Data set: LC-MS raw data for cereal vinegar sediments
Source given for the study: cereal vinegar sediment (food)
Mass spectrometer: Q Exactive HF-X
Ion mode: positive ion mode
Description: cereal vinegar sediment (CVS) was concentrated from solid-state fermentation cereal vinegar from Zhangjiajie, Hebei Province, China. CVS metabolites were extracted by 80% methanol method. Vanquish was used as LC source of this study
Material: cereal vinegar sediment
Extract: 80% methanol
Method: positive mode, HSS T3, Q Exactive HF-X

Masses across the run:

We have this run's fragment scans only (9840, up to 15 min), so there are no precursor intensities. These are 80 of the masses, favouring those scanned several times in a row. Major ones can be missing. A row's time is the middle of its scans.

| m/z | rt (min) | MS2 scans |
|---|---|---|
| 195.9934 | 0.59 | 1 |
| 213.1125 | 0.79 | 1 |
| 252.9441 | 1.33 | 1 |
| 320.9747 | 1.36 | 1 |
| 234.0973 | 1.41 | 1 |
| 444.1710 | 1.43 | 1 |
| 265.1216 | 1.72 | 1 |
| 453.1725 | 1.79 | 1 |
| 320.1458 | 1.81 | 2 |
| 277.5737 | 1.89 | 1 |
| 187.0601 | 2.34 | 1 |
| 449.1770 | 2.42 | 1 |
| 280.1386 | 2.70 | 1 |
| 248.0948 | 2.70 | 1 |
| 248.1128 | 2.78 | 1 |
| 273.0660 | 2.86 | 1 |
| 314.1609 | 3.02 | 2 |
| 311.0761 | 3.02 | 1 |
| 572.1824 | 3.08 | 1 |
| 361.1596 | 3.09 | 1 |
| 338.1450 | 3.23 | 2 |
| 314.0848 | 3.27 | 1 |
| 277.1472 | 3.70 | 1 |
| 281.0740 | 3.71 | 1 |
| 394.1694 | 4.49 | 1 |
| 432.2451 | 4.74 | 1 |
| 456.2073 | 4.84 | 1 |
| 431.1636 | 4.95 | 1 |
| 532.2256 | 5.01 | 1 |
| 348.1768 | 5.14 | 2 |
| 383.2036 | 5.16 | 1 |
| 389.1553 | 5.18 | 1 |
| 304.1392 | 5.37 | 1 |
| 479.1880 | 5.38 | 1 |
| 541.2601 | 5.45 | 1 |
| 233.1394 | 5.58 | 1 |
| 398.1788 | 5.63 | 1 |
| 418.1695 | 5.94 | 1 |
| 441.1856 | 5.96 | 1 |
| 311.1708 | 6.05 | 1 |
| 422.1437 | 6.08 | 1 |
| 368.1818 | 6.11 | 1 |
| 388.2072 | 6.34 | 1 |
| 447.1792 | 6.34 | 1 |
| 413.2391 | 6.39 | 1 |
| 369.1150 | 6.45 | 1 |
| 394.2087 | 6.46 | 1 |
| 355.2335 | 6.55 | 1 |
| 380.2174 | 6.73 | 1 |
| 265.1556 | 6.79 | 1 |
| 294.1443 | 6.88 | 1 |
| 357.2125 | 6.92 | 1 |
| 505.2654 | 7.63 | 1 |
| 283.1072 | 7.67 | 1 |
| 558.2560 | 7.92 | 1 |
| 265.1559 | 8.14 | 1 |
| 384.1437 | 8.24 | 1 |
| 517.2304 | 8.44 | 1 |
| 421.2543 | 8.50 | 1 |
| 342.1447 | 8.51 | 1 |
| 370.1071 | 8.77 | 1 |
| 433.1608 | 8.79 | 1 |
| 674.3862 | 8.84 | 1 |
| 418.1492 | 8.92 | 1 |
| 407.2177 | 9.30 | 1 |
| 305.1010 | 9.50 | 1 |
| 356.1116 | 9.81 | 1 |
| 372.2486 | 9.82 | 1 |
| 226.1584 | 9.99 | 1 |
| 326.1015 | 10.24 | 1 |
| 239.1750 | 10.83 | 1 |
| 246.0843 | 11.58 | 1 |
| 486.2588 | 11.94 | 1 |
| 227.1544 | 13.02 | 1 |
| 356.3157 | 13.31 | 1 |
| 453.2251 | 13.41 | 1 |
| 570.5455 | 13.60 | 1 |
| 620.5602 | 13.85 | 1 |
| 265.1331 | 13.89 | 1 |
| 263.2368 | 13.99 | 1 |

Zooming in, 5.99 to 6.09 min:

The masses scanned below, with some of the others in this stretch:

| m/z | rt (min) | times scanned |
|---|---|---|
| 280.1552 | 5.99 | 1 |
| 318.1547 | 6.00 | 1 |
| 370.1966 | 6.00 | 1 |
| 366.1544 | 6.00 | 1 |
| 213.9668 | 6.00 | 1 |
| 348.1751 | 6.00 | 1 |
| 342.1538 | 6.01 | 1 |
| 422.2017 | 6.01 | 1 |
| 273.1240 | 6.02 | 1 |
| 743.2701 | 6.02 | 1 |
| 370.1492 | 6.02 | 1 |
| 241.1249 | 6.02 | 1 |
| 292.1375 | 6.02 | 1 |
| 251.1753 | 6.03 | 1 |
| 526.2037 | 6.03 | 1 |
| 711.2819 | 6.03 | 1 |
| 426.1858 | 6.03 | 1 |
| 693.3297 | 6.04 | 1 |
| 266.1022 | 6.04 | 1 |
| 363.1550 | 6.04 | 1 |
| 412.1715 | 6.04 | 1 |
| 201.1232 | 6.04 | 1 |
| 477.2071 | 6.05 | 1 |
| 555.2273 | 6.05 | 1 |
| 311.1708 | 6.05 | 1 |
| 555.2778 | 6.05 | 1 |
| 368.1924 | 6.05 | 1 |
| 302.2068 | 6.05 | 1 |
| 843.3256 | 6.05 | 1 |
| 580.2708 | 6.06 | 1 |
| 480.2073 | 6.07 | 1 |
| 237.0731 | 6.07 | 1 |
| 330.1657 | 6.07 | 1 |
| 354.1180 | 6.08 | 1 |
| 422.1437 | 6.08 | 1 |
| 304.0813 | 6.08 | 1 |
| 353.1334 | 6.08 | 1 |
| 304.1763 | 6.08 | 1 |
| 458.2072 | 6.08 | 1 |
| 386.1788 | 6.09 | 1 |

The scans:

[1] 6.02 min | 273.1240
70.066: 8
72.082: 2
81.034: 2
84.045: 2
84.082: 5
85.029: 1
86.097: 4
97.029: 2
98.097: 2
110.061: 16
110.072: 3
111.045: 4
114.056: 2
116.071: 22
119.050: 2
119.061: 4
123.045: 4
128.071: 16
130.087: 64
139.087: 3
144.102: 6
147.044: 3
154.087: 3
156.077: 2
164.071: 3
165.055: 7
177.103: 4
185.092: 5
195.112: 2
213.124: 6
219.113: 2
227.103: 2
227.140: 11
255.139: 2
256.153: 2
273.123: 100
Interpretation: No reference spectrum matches. Ranked ion formulas (unconfirmed): C15H17N2O3+, score 0.62. The first would be C15H16N2O3 as [M+H]+. Under C15H17N2O3+: assigned ions: 177.103 C10H13N2O+, 165.055 C9H9O3+, 154.087 C8H12NO2+, 147.044 C9H7O2+, 139.087 C7H11N2O+, 130.087 C6H12NO2+, 128.071 C6H10NO2+, 123.045 C7H7O2+, 119.061 C7H7N2+, 116.071 C5H10NO2+, 111.045 C6H7O2+, 110.061 C6H8NO+, 86.097 C5H12N+, 84.082 C5H10N+, 70.066 C4H8N+.

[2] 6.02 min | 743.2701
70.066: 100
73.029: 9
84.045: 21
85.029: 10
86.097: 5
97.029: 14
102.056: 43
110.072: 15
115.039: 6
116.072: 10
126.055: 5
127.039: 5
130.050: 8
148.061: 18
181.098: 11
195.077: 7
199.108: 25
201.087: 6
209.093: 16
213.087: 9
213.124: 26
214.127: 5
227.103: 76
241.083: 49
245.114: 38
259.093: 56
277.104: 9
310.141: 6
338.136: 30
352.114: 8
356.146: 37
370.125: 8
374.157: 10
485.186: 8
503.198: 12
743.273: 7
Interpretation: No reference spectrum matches. No confident formula. Small ions: 130.050 C5H8NO3+, 127.039 C6H7O3+, 126.055 C6H8NO2+, 116.072 C5H10NO2+, 115.039 C5H7O3+, 110.072 C5H8N3+, 102.056 C4H8NO2+, 97.029 C5H5O2+, 86.097 C5H12N+, 85.029 C4H5O2+, 84.045 C4H6NO+, 73.029 C3H5O2+, 70.066 C4H8N+. Possible markers: 110.072 (histidine immonium), 84.045 (glutamate or glutamine fragment), 70.066 (proline immonium).

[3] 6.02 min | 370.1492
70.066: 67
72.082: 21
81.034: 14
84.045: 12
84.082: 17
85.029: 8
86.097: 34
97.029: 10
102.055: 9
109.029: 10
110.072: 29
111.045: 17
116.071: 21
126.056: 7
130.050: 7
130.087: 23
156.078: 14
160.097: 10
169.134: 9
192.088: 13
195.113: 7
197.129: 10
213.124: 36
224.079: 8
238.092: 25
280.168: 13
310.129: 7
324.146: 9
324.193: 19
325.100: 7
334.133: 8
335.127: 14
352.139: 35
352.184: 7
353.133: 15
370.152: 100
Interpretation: Tentative composition C17H24NO8+. This ion alone may not settle the call.
Peak assignments: 70.066 C4H8N+; 72.082 C4H10N+; 81.034 C5H5O+; 84.045 C4H6NO+; 84.082 C5H10N+; 85.029 C4H5O2+; 86.097 C5H12N+; 97.029 C5H5O2+; 102.055 C4H8NO2+; 109.029 C6H5O2+; 111.045 C6H7O2+; 116.071 C5H10NO2+; 126.056 C6H8NO2+; 130.050 C5H8NO3+; 130.087 C6H12NO2+; 160.097 C7H14NO3+; 192.088 C7H14NO5+; 280.168 C16H24O4+•; 310.129 C15H20NO6+ loss of C2H4O2; 324.146 C16H22NO6+ loss of CH2O2; 370.152 C17H24NO8+ precursor

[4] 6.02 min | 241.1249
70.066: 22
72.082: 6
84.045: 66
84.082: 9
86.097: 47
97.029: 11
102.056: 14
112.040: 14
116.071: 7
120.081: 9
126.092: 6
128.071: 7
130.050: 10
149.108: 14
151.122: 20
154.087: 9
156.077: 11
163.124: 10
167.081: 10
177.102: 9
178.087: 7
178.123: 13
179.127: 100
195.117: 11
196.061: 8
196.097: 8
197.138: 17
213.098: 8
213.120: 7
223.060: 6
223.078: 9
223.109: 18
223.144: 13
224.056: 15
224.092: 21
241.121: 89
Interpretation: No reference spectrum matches. No confident formula. Small ions: 163.124 C10H15N2+, 97.029 C5H5O2+.

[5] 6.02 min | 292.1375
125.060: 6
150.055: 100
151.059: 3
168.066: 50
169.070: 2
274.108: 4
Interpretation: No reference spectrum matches. No confident formula. Small ions: 125.060 C7H9O2+.

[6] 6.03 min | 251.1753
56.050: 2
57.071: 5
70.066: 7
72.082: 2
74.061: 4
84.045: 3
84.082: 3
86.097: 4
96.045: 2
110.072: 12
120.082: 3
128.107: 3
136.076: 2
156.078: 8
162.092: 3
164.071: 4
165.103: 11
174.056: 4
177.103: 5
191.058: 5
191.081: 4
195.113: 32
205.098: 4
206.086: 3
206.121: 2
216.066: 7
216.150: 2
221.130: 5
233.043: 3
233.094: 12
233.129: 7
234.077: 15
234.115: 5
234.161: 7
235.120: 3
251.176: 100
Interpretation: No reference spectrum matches. No confident formula. Mass differences fit C4H8 to 195.113. Small ions: 165.103 C9H13N2O+, 136.076 C8H10NO+, 128.107 C7H14NO+, 120.082 C8H10N+, 96.045 C5H6NO+, 86.097 C5H12N+, 84.082 C5H10N+, 84.045 C4H6NO+, 70.066 C4H8N+. Possible markers: 70.066 (proline immonium).

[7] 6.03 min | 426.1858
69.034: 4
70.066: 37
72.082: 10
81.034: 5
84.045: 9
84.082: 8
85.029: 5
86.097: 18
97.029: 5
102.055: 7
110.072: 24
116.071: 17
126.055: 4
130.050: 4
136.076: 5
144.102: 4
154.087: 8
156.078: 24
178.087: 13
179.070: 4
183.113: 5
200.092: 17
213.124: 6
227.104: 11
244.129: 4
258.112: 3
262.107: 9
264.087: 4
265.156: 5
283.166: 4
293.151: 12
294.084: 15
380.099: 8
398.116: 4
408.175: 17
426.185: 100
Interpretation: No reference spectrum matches. No confident formula. Small ions: 156.078 C6H10N3O2+, 154.087 C8H12NO2+, 136.076 C8H10NO+, 130.050 C5H8NO3+, 126.055 C6H8NO2+, 116.071 C5H10NO2+, 110.072 C5H8N3+, 102.055 C4H8NO2+, 97.029 C5H5O2+, 86.097 C5H12N+, 85.029 C4H5O2+, 84.082 C5H10N+, 84.045 C4H6NO+, 81.034 C5H5O+, 70.066 C4H8N+, 69.034 C4H5O+. Possible markers: 110.072 (histidine immonium), 86.097 (leucine or isoleucine immonium), 84.082 (lysine or pipecolate immonium).

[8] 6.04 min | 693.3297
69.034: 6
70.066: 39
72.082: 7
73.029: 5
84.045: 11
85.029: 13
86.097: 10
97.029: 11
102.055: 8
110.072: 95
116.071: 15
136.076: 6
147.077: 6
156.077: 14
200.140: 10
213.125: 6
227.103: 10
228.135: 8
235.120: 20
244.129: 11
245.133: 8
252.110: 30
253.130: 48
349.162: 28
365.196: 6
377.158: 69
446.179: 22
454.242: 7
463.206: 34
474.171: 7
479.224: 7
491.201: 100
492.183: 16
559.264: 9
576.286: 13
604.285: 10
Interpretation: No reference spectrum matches. Ranked ion formulas (unconfirmed): C28H49N6O14+, score 0.37. Small ions: 156.077 C6H10N3O2+, 147.077 C5H11N2O3+, 116.071 C5H10NO2+, 110.072 C5H8N3+, 102.055 C4H8NO2+, 97.029 C5H5O2+, 86.097 C5H12N+, 85.029 C4H5O2+, 84.045 C4H6NO+, 73.029 C3H5O2+, 72.082 C4H10N+, 70.066 C4H8N+. Possible markers: 110.072 (histidine immonium), 70.066 (proline immonium).

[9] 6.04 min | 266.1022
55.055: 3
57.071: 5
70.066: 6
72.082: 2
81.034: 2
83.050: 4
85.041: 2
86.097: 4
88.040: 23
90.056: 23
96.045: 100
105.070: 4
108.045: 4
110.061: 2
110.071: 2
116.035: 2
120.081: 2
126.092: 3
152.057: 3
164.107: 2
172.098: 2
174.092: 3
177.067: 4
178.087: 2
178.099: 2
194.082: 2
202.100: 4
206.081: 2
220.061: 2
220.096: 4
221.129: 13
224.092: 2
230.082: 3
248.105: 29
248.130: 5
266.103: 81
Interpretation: Tentative composition C13H16NO5+.
Peak assignments: 57.071 C4H9+; 70.066 C4H8N+; 83.050 C5H7O+; 86.097 C5H12N+; 88.040 C3H6NO2+; 90.056 C3H8NO2+; 96.045 C5H6NO+; 105.070 C8H9+; 266.103 C13H16NO5+ precursor

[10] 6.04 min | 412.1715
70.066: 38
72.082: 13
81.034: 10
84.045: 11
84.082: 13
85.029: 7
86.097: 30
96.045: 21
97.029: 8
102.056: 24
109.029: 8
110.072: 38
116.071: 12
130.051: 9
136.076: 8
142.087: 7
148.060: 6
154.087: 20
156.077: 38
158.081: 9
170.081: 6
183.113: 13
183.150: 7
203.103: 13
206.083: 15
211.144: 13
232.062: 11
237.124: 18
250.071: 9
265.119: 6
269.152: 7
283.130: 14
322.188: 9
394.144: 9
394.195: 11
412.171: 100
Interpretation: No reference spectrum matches. Ranked ion formulas (unconfirmed): C18H26N3O8+, score 0.87. The first would be C18H25N3O8 as [M+H]+. Under C18H26N3O8+: assigned ions: 283.130 C13H19N2O5+, 269.152 C13H21N2O4+, 265.119 C13H17N2O4+, 237.124 C12H17N2O3+, 232.062 C12H10NO4+, 211.144 C11H19N2O2+, 206.083 C11H12NO3+, 203.103 C8H15N2O4+, 183.150 C10H19N2O+, 183.113 C9H15N2O2+, 170.081 C8H12NO3+, 156.077 C6H10N3O2+, 154.087 C8H12NO2+, 148.060 C5H10NO4+, 142.087 C7H12NO2+, 136.076 C8H10NO+, 130.051 C5H8NO3+, 116.071 C5H10NO2+, 110.072 C5H8N3+, 109.029 C6H5O2+, 102.056 C4H8NO2+, 97.029 C5H5O2+, 96.045 C5H6NO+, 86.097 C5H12N+, 85.029 C4H5O2+, 84.082 C5H10N+, 84.045 C4H6NO+, 81.034 C5H5O+, 72.082 C4H10N+, 70.066 C4H8N+. Mass differences fit C5H7NO3 to 283.130.

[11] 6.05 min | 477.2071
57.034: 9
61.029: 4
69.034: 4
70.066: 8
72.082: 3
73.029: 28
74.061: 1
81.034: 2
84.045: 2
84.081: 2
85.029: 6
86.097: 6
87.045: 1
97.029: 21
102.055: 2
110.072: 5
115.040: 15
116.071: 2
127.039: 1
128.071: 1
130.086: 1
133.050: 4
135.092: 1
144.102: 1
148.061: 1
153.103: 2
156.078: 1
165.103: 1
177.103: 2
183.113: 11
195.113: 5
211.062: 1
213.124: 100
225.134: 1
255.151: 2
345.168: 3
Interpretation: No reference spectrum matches. Ranked ion formulas (unconfirmed): C20H33N2O11+, score 0.35. Small ions: 115.040 C5H7O3+, 97.029 C5H5O2+, 86.097 C5H12N+, 85.029 C4H5O2+, 73.029 C3H5O2+, 70.066 C4H8N+.

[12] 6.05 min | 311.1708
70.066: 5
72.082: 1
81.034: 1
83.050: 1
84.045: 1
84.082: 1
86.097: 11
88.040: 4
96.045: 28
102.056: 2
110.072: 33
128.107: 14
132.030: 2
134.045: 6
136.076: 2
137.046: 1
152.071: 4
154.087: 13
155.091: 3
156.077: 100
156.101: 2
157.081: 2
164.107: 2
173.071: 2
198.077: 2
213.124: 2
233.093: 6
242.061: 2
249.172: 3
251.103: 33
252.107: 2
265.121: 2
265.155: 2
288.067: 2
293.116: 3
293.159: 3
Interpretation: Likely formula C14H22N4O4 ([M+H]+, ion C14H23N4O4+).
Peak assignments: 70.066 C4H8N+; 86.097 C5H12N+; 96.045 C5H6NO+; 110.072 C5H8N3+; 128.107 C7H14NO+; 134.045 C4H8NO4+; 152.071 C8H10NO2+; 154.087 C8H12NO2+; 156.077 C6H10N3O2+; 233.093 C12H13N2O3+; 251.103 C12H15N2O4+ loss of C2H8N2

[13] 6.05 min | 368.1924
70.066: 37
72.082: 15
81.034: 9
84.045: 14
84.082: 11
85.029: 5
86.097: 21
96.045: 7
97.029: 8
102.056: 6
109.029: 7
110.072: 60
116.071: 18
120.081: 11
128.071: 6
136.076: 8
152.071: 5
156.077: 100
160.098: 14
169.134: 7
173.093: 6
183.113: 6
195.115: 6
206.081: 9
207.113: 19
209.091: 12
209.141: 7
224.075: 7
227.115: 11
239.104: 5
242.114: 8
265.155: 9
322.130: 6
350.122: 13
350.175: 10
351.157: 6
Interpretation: Tentative composition C16H26N5O5+. This spectrum alone may not be enough to confirm it.
Peak assignments: 70.066 C4H8N+; 72.082 C4H10N+; 81.034 C5H5O+; 84.045 C4H6NO+; 84.082 C5H10N+; 85.029 C4H5O2+; 86.097 C5H12N+; 96.045 C5H6NO+; 97.029 C5H5O2+; 102.056 C4H8NO2+; 109.029 C6H5O2+; 110.072 C5H8N3+; 116.071 C5H10NO2+; 120.081 C8H10N+; 128.071 C6H10NO2+; 136.076 C8H10NO+; 152.071 C8H10NO2+; 156.077 C6H10N3O2+; 160.098 C7H14NO3+; 169.134 C9H17N2O+; 173.093 C7H13N2O3+; 183.113 C9H15N2O2+; 206.081 C11H12NO3+; 207.113 C11H15N2O2+; 209.091 C8H11N5O2+•; 209.141 C10H17N4O+; 227.115 C9H15N4O3+; 239.104 C11H15N2O4+; 242.114 C10H16N3O4+; 265.155 C14H21N2O3+

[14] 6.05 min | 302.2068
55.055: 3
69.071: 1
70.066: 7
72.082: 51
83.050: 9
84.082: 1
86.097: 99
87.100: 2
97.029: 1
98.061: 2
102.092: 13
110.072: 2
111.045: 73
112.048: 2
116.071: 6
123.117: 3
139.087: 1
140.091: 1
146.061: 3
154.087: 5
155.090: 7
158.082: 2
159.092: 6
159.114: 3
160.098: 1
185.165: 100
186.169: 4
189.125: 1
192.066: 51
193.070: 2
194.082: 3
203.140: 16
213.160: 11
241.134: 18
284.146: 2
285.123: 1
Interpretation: Likely formula C14H27N3O4 ([M+H]+, ion C14H28N3O4+).
Peak assignments: 70.066 C4H8N+; 72.082 C4H10N+; 83.050 C5H7O+; 86.097 C5H12N+; 102.092 C5H12NO+; 111.045 C6H7O2+; 116.071 C5H10NO2+; 154.087 C8H12NO2+; 159.092 C10H11N2+; 185.165 C10H21N2O+; 203.140 C9H19N2O3+ loss of C5H9NO; 213.160 C11H21N2O2+ loss of C3H7NO2

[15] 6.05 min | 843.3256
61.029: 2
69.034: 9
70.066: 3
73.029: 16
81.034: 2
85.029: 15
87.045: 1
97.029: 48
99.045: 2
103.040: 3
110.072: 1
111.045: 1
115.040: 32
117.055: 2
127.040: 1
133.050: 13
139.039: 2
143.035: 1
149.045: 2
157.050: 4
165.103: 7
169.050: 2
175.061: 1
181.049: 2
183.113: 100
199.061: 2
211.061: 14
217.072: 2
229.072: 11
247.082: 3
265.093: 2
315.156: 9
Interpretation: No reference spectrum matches. No confident formula. Small ions: 165.103 C9H13N2O+, 133.050 C5H9O4+, 115.040 C5H7O3+, 97.029 C5H5O2+, 85.029 C4H5O2+, 73.029 C3H5O2+, 69.034 C4H5O+.

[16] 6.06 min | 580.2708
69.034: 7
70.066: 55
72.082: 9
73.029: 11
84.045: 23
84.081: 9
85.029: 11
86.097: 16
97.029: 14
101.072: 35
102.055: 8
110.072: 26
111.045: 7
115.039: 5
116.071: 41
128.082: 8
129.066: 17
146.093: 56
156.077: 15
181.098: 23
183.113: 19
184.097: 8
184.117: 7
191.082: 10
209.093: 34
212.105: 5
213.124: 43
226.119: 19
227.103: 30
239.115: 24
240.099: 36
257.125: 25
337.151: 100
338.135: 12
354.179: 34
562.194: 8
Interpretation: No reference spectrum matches. No confident formula. Small ions: 156.077 C6H10N3O2+, 146.093 C5H12N3O2+, 129.066 C5H9N2O2+, 128.082 C5H10N3O+, 116.071 C5H10NO2+, 115.039 C5H7O3+, 111.045 C6H7O2+, 110.072 C5H8N3+, 102.055 C4H8NO2+, 101.072 C4H9N2O+, 97.029 C5H5O2+, 86.097 C5H12N+, 85.029 C4H5O2+, 84.081 C5H10N+, 84.045 C4H6NO+, 73.029 C3H5O2+, 72.082 C4H10N+, 70.066 C4H8N+, 69.034 C4H5O+. Possible markers: 110.072 (histidine immonium), 86.097 (leucine or isoleucine immonium), 84.045 (glutamate or glutamine fragment).

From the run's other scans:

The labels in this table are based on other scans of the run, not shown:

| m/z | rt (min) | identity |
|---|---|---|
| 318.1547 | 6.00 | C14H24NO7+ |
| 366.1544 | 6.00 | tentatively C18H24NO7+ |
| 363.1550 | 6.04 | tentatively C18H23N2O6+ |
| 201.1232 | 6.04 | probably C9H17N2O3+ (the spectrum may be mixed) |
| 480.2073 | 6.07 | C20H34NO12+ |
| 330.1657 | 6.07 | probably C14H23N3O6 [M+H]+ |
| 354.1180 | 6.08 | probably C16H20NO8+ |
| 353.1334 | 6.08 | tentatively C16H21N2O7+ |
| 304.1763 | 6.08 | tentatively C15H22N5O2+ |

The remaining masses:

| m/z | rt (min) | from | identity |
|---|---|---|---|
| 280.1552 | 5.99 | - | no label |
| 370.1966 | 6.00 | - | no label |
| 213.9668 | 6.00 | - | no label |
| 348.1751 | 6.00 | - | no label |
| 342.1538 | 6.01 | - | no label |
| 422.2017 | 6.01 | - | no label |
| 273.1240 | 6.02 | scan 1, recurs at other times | no label (perhaps background, or a peak's tail) |
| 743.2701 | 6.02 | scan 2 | no label |
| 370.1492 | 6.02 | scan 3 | tentatively C17H24NO8+ |
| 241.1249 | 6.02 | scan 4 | no label |
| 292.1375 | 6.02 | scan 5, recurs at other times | no label (perhaps background, or a peak's tail) |
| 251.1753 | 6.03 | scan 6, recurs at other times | no label (perhaps background, or a peak's tail) |
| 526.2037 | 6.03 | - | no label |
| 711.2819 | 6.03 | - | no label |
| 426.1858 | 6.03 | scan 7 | no label |
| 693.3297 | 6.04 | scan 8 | no label |
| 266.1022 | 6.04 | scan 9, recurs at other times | tentatively C13H16NO5+ (perhaps background, or a peak's tail) |
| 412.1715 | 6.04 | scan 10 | no label |
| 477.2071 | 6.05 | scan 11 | no label |
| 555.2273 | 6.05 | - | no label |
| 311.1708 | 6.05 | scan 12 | probably C14H22N4O4 [M+H]+ |
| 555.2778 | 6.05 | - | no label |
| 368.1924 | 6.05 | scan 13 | tentatively C16H26N5O5+ |
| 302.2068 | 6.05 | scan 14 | probably C14H27N3O4 [M+H]+ |
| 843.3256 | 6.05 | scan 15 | no label |
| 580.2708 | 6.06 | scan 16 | no label |
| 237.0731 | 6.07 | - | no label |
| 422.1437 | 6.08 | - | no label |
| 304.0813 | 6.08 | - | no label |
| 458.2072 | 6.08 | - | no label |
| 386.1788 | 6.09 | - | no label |